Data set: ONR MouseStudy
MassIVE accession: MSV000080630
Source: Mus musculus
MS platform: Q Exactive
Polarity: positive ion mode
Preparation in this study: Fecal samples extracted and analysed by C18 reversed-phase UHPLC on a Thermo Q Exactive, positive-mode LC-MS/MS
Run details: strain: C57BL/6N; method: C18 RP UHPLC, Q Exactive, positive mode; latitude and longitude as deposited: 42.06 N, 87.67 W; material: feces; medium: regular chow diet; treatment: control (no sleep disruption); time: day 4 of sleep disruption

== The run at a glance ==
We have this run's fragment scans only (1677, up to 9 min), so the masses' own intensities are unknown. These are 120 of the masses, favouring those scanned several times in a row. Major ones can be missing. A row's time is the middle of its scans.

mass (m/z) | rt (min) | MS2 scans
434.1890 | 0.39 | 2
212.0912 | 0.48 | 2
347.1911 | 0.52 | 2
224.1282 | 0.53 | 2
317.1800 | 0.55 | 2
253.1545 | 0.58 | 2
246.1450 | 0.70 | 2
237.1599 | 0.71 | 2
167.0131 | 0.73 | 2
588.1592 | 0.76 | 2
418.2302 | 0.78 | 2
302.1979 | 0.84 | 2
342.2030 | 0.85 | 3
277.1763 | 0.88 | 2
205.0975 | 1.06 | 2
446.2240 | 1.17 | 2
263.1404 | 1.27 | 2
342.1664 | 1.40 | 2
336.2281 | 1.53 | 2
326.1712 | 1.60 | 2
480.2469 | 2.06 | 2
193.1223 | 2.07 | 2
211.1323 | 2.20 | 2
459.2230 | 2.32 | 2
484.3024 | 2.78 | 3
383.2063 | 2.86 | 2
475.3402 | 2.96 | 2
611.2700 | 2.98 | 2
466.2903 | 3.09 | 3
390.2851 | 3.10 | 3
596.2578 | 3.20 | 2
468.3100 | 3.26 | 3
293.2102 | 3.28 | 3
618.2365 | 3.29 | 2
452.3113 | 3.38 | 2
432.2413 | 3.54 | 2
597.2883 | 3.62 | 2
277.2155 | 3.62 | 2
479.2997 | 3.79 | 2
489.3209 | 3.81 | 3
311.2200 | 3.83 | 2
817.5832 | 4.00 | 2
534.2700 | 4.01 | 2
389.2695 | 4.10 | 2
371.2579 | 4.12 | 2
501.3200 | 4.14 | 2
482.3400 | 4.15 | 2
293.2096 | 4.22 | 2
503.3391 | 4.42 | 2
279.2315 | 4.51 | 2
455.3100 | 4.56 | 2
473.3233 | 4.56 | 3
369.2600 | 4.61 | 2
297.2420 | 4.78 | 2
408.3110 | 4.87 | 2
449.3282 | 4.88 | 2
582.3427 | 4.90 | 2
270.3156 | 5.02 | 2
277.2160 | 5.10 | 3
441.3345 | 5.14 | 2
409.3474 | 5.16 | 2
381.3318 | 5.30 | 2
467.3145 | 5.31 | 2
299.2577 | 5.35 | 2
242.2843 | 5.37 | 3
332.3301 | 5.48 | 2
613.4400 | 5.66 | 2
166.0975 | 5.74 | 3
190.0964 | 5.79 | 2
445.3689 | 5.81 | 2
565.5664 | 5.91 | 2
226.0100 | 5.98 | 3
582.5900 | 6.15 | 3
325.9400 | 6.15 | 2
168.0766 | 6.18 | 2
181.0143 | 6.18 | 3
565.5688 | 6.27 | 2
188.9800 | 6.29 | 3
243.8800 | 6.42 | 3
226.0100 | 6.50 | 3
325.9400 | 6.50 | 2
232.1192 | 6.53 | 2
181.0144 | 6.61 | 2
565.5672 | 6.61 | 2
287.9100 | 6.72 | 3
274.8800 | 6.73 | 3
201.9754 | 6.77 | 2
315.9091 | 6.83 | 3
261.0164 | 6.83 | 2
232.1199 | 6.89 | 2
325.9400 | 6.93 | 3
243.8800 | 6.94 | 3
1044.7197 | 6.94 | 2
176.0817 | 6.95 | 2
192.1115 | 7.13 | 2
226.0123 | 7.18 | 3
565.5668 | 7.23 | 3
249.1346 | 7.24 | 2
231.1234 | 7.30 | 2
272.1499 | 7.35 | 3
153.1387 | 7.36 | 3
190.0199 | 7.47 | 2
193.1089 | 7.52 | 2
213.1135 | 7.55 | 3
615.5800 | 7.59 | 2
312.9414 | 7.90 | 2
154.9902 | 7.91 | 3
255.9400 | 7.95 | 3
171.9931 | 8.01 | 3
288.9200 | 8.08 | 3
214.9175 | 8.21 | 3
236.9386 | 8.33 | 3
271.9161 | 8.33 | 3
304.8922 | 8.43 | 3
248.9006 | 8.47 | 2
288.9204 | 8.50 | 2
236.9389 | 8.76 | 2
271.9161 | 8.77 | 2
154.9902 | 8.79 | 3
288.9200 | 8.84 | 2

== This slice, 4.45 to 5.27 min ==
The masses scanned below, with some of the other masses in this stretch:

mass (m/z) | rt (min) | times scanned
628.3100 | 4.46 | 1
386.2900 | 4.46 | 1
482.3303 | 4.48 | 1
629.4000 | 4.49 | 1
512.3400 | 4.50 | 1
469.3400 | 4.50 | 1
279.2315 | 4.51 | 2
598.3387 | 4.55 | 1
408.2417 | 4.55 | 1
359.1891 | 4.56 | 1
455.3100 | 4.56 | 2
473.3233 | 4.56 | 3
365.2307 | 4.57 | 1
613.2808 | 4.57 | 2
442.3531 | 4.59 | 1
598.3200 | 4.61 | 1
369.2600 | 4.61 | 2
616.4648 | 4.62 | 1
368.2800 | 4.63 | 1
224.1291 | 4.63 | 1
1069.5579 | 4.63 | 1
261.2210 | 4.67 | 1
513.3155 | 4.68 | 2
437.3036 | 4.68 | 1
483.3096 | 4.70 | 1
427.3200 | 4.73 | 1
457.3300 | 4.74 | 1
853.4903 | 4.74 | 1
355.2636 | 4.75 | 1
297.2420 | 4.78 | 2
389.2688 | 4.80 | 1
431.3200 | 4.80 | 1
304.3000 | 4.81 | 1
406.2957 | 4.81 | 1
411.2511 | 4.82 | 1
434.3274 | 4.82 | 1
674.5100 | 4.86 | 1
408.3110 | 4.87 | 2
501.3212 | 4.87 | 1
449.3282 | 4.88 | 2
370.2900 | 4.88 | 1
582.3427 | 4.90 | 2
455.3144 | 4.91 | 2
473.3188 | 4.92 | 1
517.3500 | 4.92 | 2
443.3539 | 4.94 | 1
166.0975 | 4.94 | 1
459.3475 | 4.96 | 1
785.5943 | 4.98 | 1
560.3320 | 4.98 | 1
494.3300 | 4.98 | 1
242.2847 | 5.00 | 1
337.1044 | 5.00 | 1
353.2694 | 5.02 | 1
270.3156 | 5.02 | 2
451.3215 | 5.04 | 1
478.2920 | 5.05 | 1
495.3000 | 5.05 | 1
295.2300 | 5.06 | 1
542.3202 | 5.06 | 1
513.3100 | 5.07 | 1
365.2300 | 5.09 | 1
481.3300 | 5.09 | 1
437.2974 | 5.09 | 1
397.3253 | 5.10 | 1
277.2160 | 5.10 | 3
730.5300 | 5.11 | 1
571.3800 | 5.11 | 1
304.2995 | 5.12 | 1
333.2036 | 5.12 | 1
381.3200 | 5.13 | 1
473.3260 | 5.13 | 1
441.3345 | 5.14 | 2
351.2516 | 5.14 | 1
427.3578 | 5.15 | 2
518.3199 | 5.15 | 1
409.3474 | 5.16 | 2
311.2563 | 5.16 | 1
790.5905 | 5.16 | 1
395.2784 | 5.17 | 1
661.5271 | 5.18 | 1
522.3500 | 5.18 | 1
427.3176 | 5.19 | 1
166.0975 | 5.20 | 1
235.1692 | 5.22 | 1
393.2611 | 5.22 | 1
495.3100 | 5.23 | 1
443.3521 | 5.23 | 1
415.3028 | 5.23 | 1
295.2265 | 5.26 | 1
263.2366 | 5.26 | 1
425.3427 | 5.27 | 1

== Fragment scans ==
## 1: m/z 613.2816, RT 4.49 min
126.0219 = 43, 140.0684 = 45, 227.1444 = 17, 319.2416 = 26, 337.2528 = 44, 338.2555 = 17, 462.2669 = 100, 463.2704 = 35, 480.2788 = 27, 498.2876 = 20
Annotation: Tentatively 3-Sulfocholyltaurine, CC(CCC(=O)NCCS(=O)(=O)O)C1CCC2C3C(O)CC4CC(OS(=O)(=O)O)CCC4(C)C3CC(O)C12C or a related isomer (C26H45NO10S2, [M+NH4]+). Confidence 0.52. Class: Steroids and steroid derivatives.
Ranked candidates for C26H45NO10S2 [M+NH4]+: 3-Sulfocholyltaurine, CC(CCC(=O)NCCS(=O)(=O)O)C1CCC2C3C(O)CC4CC(OS(=O)(=O)O)CCC4(C)C3CC(O)C12C 28%; CC(CCC(=O)NCCS(=O)(=O)O)C1CCC2C3C(OS(=O)(=O)O)CC4CC(O)CCC4(C)C3CC(O)C12C 14%; CC(CCC(=O)NCCS(=O)(=O)O)C1CCC2C3C(O)CC4CC(O)CCC4(C)C3CC(OS(=O)(=O)O)C12C (in silico) 3%; something else 55%
Annotated peaks: 462.2669 C22H40NO9+; 227.1444 C16H19O+; 126.0219 C2H8NO3S+

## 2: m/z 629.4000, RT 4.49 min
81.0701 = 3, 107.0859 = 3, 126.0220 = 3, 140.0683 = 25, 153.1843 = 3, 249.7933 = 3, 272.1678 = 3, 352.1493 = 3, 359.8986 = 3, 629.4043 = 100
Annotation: Best ion formula, uncertain: C37H57O8+. A better scan would help confirm this.

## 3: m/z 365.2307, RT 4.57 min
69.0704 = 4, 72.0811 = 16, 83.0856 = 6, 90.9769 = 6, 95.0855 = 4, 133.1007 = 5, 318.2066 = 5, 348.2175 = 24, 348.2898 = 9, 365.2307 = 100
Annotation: Small ions: 95.0855 C7H11+, 83.0856 C6H11+, 72.0811 C4H10N+, 69.0704 C5H9+.

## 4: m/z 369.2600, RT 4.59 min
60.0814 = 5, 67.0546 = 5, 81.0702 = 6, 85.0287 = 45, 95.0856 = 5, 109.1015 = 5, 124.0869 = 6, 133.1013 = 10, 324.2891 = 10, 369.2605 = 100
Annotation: Best ion formula, uncertain: C19H38NaO5+. Confidence 0.54.
Annotated peaks: 369.2605 C19H38NaO5+ (precursor); 133.1013 C10H13+; 109.1015 C8H13+; 95.0856 C7H11+; 85.0287 C4H5O2+; 81.0702 C6H9+; 67.0546 C5H7+

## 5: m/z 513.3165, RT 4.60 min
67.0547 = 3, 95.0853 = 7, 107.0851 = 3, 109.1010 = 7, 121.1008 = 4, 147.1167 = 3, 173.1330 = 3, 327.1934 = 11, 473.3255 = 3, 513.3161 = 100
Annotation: C29H46NaO6+; most likely C29H46O6 as [M+Na]+. No structure assigned. A better scan would help confirm this. Confidence 0.83.
Annotated peaks: 513.3161 C29H46NaO6+ (precursor); 173.1330 C13H17+; 147.1167 C11H15+; 121.1008 C9H13+; 109.1010 C8H13+; 107.0851 C8H11+; 95.0853 C7H11+; 67.0547 C5H7+

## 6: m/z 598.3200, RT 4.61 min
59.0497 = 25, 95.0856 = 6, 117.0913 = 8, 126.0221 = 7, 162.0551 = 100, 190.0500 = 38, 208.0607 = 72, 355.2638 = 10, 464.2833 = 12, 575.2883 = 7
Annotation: Small ions: 95.0856 C7H11+, 59.0497 C3H7O+. Ranked ion formulas (unconfirmed): C30H48NO11+ 0.16.

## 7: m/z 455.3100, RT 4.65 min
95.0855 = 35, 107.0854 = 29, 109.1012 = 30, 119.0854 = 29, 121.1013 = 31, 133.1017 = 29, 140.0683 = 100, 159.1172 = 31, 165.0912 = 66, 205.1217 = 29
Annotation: Small ions: 159.1172 C12H15+, 133.1017 C10H13+, 121.1013 C9H13+, 119.0854 C9H11+, 109.1012 C8H13+, 107.0854 C8H11+, 95.0855 C7H11+.

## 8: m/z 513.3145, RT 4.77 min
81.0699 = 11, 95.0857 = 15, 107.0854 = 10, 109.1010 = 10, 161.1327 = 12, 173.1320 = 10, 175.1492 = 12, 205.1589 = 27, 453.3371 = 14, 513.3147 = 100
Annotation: Ranked ion formulas (unconfirmed): C31H46O4P+ 0.51. If right, neutral C31H45O4P, [M+H]+. Assuming C31H46O4P+: fragment formulas: 205.1589 C14H21O+, 175.1492 C13H19+, 173.1320 C13H17+, 161.1327 C12H17+, 109.1010 C8H13+, 107.0854 C8H11+, 95.0857 C7H11+, 81.0699 C6H9+.

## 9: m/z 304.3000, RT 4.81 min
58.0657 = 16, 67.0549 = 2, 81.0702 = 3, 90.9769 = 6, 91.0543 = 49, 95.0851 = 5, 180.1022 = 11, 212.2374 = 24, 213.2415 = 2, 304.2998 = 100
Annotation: [M]+ of C21H38N; probably Benzododecinium, CCCCCCCCCCCC[N+](C)(C)Cc1ccccc1 or a near isomer. Confidence 0.79.
Annotated peaks: 304.2998 C21H38N+ (precursor); 212.2374 C14H30N+ loss of C7H8; 95.0851 C7H11+; 91.0543 C7H7+; 81.0702 C6H9+; 67.0549 C5H7+; 58.0657 C3H8N+

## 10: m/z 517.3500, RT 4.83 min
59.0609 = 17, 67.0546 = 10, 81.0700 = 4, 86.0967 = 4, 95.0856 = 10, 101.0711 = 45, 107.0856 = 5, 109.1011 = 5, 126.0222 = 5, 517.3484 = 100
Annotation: Best ion formula, uncertain: C31H49O6+. A better scan would help confirm this.

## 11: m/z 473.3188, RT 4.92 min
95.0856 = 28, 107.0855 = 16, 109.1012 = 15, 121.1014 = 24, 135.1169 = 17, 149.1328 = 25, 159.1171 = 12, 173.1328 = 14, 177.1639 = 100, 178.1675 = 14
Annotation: Small ions: 173.1328 C13H17+, 159.1171 C12H15+, 149.1328 C11H17+, 135.1169 C10H15+, 121.1014 C9H13+, 109.1012 C8H13+, 107.0855 C8H11+, 95.0856 C7H11+.

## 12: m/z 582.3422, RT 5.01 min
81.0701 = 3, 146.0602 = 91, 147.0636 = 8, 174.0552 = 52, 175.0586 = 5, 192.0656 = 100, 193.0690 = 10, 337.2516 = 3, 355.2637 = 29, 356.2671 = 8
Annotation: C34H48NO7+; most likely C34H47NO7 as [M+H]+. No structure assigned. Confidence 0.90. Class: Steroids and steroid derivatives. A better scan would help confirm this.
Ranked candidates for C34H47NO7 [M+H]+: CC(CCC(=O)O)C1CCC2C3C(O)CC4CC(OC(=O)CC5C(=O)Nc6ccccc65)CCC4(C)C3CC(O)C12C (in silico) 13%; something else 87%
Annotated peaks: 355.2637 C24H35O2+; 192.0656 C10H10NO3+; 174.0552 C10H8NO2+; 146.0602 C9H8NO+

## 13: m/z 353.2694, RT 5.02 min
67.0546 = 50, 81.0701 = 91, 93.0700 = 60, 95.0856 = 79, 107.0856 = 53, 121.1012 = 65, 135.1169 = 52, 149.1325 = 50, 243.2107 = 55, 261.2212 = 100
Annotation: Tentatively the lipid MG 18:3 (C21H36O4, [M+H]+). Confidence 0.57.
Annotated peaks: 261.2212 C18H29O+ loss of C3H8O3; 243.2107 C18H27+; 149.1325 C11H17+; 135.1169 C10H15+; 121.1012 C9H13+; 107.0856 C8H11+; 95.0856 C7H11+; 93.0700 C7H9+; 81.0701 C6H9+; 67.0546 C5H7+

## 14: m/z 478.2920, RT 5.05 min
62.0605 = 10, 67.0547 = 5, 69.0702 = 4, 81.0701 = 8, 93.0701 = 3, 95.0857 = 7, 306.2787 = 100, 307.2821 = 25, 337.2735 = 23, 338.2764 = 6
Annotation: Tentatively GP-NAE 18:2, CCCCCC=CCC=CCCCCCCCC(=O)NCCOP(=O)(O)OCC(O)CO or a related isomer (C23H44NO7P, [M+H]+). Confidence 0.56.
Annotated peaks: 337.2735 C21H37O3+; 306.2787 C20H36NO+; 95.0857 C7H11+; 81.0701 C6H9+; 69.0702 C5H9+; 67.0547 C5H7+; 62.0605 C2H8NO+

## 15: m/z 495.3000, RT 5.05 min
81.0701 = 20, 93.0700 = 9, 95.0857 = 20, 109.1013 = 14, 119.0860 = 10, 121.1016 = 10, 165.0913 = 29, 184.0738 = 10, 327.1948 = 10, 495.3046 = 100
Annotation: Small ions: 121.1016 C9H13+, 119.0860 C9H11+, 109.1013 C8H13+, 95.0857 C7H11+, 93.0700 C7H9+, 81.0701 C6H9+.

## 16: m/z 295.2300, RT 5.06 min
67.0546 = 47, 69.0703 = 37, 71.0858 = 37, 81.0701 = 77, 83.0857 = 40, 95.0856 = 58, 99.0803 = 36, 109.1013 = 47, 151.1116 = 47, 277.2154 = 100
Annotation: Small ions: 95.0856 C7H11+, 83.0857 C6H11+, 81.0701 C6H9+, 71.0858 C5H11+, 69.0703 C5H9+, 67.0546 C5H7+.

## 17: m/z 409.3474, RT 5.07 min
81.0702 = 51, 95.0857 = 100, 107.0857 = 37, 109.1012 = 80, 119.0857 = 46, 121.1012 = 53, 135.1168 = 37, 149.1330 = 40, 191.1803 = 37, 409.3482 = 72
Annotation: The ion is C29H45O+. A better scan would help confirm this. Confidence 0.98.
Annotated peaks: 409.3482 C29H45O+ (precursor); 191.1803 C14H23+; 149.1330 C11H17+; 135.1168 C10H15+; 121.1012 C9H13+; 119.0857 C9H11+; 109.1012 C8H13+; 107.0857 C8H11+; 95.0857 C7H11+; 81.0702 C6H9+

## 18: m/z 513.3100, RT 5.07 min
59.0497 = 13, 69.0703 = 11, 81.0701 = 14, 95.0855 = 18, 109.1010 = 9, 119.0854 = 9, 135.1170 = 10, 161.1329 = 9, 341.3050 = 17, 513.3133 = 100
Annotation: Small ions: 161.1329 C12H17+, 135.1170 C10H15+, 119.0854 C9H11+, 109.1010 C8H13+, 95.0855 C7H11+, 81.0701 C6H9+, 69.0703 C5H9+, 59.0497 C3H7O+.

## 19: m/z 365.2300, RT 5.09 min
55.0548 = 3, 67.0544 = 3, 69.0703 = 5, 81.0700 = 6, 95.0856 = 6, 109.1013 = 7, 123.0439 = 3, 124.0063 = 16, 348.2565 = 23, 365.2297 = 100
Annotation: Best ion formula, uncertain: C21H33O5+. The call may need more than this one scan. Confidence 0.69.
Annotated peaks: 365.2297 C21H33O5+ (precursor); 123.0439 C7H7O2+; 109.1013 C8H13+; 95.0856 C7H11+; 81.0700 C6H9+; 69.0703 C5H9+; 67.0544 C5H7+; 55.0548 C4H7+

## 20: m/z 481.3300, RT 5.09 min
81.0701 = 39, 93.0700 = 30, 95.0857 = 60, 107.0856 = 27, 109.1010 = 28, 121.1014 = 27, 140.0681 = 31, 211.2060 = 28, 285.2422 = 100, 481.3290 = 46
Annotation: Best ion formula, uncertain: C29H46NaO4+. Another ion of the same compound would help confirm this. Confidence 0.89.
Annotated peaks: 481.3290 C29H46NaO4+ (precursor); 285.2422 C17H33O3+; 211.2060 C14H27O+; 121.1014 C9H13+; 109.1010 C8H13+; 107.0856 C8H11+; 95.0857 C7H11+; 93.0700 C7H9+; 81.0701 C6H9+

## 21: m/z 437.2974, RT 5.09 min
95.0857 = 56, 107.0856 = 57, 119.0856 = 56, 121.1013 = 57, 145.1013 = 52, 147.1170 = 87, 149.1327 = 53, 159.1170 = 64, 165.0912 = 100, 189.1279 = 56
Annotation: Small ions: 159.1170 C12H15+, 149.1327 C11H17+, 147.1170 C11H15+, 145.1013 C11H13+, 121.1013 C9H13+, 119.0856 C9H11+, 107.0856 C8H11+, 95.0857 C7H11+.

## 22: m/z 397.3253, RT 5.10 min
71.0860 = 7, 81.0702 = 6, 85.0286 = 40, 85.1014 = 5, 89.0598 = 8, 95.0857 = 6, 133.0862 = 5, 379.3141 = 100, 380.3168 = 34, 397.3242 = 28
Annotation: Neutral losses: H2O to 379.3141. Small ions: 95.0857 C7H11+, 89.0598 C4H9O2+, 85.0286 C4H5O2+, 81.0702 C6H9+, 71.0860 C5H11+.

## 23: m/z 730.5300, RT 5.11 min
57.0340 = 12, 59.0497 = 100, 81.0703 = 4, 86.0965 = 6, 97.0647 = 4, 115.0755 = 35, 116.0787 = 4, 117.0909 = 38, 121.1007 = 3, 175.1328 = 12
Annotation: Best ion formula, uncertain: C36H76NO13+. Confidence 0.67.
Ranked candidates for C36H72O13 [M+NH4]+: CC(O)COC(C)COC(C)COC(C)COC(C)COC(C)COC(C)COC(C)COC(C)COC(C)COC(C)COCC1CO1 (in silico) 12%; something else 88%
Annotated peaks: 175.1328 C9H19O3+; 117.0909 C6H13O2+; 115.0755 C6H11O2+; 97.0647 C6H9O+; 81.0703 C6H9+; 59.0497 C3H7O+; 57.0340 C3H5O+

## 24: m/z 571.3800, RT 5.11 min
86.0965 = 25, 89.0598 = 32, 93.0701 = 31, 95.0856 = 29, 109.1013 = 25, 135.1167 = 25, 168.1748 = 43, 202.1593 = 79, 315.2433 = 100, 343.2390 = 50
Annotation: Small ions: 168.1748 C11H22N+, 135.1167 C10H15+, 109.1013 C8H13+, 95.0856 C7H11+, 93.0701 C7H9+, 89.0598 C4H9O2+, 86.0965 C5H12N+.

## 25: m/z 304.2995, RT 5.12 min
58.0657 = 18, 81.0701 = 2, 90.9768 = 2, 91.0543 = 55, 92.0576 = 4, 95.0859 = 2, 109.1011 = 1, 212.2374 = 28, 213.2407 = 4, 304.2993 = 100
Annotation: [M]+ of C21H38N; probably Benzododecinium, CCCCCCCCCCCC[N+](C)(C)Cc1ccccc1 or a near isomer. Confidence 0.80.
Annotated peaks: 304.2993 C21H38N+ (precursor); 212.2374 C14H30N+ loss of C7H8; 91.0543 C7H7+; 58.0657 C3H8N+

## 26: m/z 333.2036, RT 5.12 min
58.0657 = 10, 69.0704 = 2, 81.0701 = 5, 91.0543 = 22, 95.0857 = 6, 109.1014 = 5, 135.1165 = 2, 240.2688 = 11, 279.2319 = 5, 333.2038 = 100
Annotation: C18H30NaO4+; most likely C18H30O4 as [M+Na]+. No structure assigned. Confidence 0.73.
Annotated peaks: 333.2038 C18H30NaO4+ (precursor); 135.1165 C10H15+; 109.1014 C8H13+; 95.0857 C7H11+; 91.0543 C7H7+; 81.0701 C6H9+; 69.0704 C5H9+

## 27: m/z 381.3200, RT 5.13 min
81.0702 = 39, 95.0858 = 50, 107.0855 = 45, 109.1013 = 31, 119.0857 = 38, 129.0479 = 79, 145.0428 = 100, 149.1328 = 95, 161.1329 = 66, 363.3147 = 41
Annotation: Small ions: 161.1329 C12H17+, 149.1328 C11H17+, 119.0857 C9H11+, 109.1013 C8H13+, 107.0855 C8H11+, 95.0858 C7H11+, 81.0702 C6H9+.

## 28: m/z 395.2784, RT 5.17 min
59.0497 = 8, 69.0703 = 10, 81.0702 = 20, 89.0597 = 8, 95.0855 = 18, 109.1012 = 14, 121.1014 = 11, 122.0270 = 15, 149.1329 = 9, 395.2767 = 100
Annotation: Small ions: 149.1329 C11H17+, 121.1014 C9H13+, 109.1012 C8H13+, 95.0855 C7H11+, 89.0597 C4H9O2+, 81.0702 C6H9+, 69.0703 C5H9+, 59.0497 C3H7O+.

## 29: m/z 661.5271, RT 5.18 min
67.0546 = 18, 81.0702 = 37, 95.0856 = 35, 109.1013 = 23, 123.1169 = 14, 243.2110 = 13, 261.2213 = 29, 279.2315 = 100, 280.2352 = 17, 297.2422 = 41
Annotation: Small ions: 123.1169 C9H15+, 109.1013 C8H13+, 95.0856 C7H11+, 81.0702 C6H9+, 67.0546 C5H7+. Ranked ion formulas (unconfirmed): C37H73O9+ 0.43; C36H74N2O6P+ 0.18.

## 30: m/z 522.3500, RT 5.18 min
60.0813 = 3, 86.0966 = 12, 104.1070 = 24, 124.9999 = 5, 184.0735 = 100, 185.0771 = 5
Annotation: Small ions: 104.1070 C5H14NO+, 86.0966 C5H12N+.

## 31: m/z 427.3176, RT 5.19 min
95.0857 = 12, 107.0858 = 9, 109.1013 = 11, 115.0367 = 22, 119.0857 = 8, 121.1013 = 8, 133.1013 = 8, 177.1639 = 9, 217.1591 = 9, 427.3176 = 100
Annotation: Best ion formula, uncertain: C28H43O3+. Possibly formed in the source. Confidence 0.73.
Annotated peaks: 427.3176 C28H43O3+ (precursor); 217.1591 C15H21O+; 177.1639 C13H21+; 133.1013 C10H13+; 121.1013 C9H13+; 119.0857 C9H11+; 109.1013 C8H13+; 107.0858 C8H11+; 95.0857 C7H11+

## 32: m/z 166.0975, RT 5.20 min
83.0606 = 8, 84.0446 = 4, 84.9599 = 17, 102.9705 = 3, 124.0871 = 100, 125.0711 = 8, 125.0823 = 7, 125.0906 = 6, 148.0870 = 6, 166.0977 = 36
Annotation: C8H12N3O+; most likely C8H11N3O as [M+H]+. No structure assigned. Confidence 0.86.
Ranked candidates for C8H11N3O [M+H]+: N-(2,4-diaminophenyl)acetamide, CC(=O)Nc1ccc(N)cc1N 8%; CC(=O)Nc1cnc(C)nc1C (in silico) 5%; N-(2,5-dimethylpyrimidin-4-yl)acetamide, CC(=O)Nc1nc(C)ncc1C (in silico) 3%; something else 84%
Annotated peaks: 166.0977 C8H12N3O+ (precursor); 148.0870 C8H10N3+ loss of H2O; 125.0711 C6H9N2O+ loss of C2H3N; 124.0871 C6H10N3+ loss of C2H2O; 84.0446 C4H6NO+ loss of C4H6N2; 83.0606 C4H7N2+ loss of C4H5NO

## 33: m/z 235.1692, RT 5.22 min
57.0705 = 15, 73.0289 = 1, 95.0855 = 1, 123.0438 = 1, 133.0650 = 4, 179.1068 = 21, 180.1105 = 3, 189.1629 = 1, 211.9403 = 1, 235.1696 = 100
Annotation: [M+H]+ of C15H22O2, probably 3,5-Ditert-butyl-4-hydroxybenzaldehyde, CC(C)(C)c1cc(C=O)cc(C(C)(C)C)c1O. Confidence 0.87.
Ranked candidates for C15H22O2 [M+H]+: 3,5-Ditert-butyl-4-hydroxybenzaldehyde, CC(C)(C)c1cc(C=O)cc(C(C)(C)C)c1O 87%; 3,5-Di-tert-butylsalicylaldehyde, CC(C)(C)c1cc(C=O)c(O)c(C(C)(C)C)c1 6%; something else 7%
Annotated peaks: 235.1696 C15H23O2+ (precursor); 179.1068 C11H15O2+ (piece *c1cc(C=O)cc(C(C)(C)C)c1O); 133.0650 C9H9O+; 95.0855 C7H11+; 57.0705 C4H9+ (piece *C(C)(C)C)

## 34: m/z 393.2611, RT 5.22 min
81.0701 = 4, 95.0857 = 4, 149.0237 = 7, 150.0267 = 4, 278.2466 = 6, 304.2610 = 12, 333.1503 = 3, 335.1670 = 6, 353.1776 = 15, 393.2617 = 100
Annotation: The ion is C21H38NaO5+. Another ion of the same compound would help confirm this.

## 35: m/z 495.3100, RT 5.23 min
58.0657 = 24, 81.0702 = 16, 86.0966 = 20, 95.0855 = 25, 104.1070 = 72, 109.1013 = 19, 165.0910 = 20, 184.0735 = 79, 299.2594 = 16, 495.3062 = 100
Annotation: Small ions: 109.1013 C8H13+, 104.1070 C5H14NO+, 95.0855 C7H11+, 86.0966 C5H12N+, 81.0702 C6H9+, 58.0657 C3H8N+.

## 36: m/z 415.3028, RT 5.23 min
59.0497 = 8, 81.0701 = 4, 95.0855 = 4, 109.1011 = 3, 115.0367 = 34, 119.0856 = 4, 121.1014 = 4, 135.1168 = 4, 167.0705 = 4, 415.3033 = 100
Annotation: Small ions: 135.1168 C10H15+, 121.1014 C9H13+, 119.0856 C9H11+, 109.1011 C8H13+, 95.0855 C7H11+, 81.0701 C6H9+, 59.0497 C3H7O+.

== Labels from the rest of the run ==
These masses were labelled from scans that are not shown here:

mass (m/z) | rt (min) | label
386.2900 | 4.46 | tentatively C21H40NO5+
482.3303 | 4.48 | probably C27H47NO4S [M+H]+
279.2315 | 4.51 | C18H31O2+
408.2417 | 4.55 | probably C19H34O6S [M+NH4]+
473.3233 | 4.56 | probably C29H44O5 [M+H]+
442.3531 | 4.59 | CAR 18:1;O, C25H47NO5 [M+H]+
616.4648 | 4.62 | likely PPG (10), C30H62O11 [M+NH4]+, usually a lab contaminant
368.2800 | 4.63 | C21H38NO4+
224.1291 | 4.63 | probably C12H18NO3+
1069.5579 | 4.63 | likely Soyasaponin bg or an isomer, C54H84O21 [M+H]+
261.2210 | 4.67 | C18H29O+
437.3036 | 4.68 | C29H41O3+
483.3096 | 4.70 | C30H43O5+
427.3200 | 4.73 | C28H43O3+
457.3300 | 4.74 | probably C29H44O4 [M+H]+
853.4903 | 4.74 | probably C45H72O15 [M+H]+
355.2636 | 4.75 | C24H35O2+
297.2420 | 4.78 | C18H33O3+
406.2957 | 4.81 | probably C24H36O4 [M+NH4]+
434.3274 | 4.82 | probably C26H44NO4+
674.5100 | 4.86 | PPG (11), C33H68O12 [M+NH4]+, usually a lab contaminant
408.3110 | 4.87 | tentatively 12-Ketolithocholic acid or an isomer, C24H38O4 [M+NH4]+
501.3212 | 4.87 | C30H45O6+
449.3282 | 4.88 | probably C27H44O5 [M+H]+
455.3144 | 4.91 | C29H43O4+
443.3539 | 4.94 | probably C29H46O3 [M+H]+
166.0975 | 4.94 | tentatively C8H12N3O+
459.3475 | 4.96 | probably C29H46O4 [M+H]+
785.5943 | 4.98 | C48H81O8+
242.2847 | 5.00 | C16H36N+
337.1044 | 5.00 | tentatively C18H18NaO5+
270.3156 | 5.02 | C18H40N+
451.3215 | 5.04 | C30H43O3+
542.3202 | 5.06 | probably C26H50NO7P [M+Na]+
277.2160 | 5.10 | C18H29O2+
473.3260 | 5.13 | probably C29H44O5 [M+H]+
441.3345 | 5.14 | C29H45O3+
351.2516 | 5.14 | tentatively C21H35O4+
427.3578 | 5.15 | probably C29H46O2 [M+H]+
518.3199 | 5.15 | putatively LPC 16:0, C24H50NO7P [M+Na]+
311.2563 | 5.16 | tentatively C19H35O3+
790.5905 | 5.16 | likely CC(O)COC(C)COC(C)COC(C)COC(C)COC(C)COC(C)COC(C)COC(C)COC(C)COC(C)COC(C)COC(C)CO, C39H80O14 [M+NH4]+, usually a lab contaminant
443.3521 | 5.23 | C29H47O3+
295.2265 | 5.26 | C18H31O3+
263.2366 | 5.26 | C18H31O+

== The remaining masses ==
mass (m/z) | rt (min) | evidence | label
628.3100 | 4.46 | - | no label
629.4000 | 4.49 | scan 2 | tentatively C37H57O8+
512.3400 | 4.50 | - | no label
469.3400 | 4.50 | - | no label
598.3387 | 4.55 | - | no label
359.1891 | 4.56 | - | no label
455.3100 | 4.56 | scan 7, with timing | probably [M+H-H2O]+ of the molecule that gives 473.3233 (C29H44O5)
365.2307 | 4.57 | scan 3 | no label
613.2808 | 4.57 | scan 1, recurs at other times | tentatively 3-Sulfocholyltaurine or an isomer, C26H45NO10S2 [M+NH4]+ (perhaps background, or a peak's tail)
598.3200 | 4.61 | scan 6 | no label
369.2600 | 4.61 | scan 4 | tentatively C19H38NaO5+
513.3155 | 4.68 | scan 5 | probably C29H46O6 [M+Na]+
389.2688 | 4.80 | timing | probably [M+H]+ of the molecule that gives 406.2957 (C24H36O4)
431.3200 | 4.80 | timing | probably [M+H-H2O]+ of the molecule that gives 449.3282 (C27H44O5)
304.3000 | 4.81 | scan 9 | likely Benzododecinium or an isomer, C21H38N [M]+, usually a lab contaminant
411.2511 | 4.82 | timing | probably [M+Na]+ of the molecule that gives 406.2957 (C24H36O4)
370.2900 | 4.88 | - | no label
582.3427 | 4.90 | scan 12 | probably C34H47NO7 [M+H]+
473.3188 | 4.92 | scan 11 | no label
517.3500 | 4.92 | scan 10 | tentatively C31H49O6+
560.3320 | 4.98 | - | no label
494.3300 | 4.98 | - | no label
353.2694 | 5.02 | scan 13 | tentatively MG 18:3, C21H36O4 [M+H]+
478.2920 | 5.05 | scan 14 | tentatively GP-NAE 18:2 or an isomer, C23H44NO7P [M+H]+
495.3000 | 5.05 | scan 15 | no label
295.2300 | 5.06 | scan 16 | no label
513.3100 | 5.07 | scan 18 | no label
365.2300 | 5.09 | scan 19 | tentatively C21H33O5+
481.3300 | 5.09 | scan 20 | tentatively C29H46NaO4+
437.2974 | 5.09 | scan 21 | no label
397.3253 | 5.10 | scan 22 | no label
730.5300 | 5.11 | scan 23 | tentatively C36H76NO13+
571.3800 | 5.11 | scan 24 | no label
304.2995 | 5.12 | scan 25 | likely Benzododecinium or an isomer, C21H38N [M]+, usually a lab contaminant
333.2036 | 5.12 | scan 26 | probably C18H30O4 [M+Na]+
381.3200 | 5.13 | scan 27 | no label
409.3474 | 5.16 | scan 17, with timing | probably [M+H-H2O]+ of the molecule that gives 427.3578 (C29H46O2)
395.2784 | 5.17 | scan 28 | no label
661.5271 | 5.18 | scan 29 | no label
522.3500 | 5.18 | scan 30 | no label
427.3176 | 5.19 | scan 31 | tentatively C28H43O3+
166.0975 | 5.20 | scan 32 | probably C8H11N3O [M+H]+
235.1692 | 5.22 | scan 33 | likely 3,5-Ditert-butyl-4-hydroxybenzaldehyde, C15H22O2 [M+H]+, usually a lab contaminant
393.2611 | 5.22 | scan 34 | probably C21H38NaO5+
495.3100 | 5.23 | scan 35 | no label
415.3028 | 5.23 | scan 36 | no label
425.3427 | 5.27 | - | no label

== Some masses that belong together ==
- At 4.56 min, 2 masses probably come from one molecule, C29H44O5: 473.3233 [M+H]+ and 455.3100 [M+H-H2O]+.
- At 4.81 min, 3 masses probably come from one molecule, C24H36O4: 406.2957 [M+NH4]+, 389.2688 [M+H]+ and 411.2511 [M+Na]+.
- At 4.88 min, 2 masses probably come from one molecule, C27H44O5: 449.3282 [M+H]+ and 431.3200 [M+H-H2O]+.
- At 5.15 min, 2 masses probably come from one molecule, C29H46O2: 427.3578 [M+H]+ and 409.3474 [M+H-H2O]+.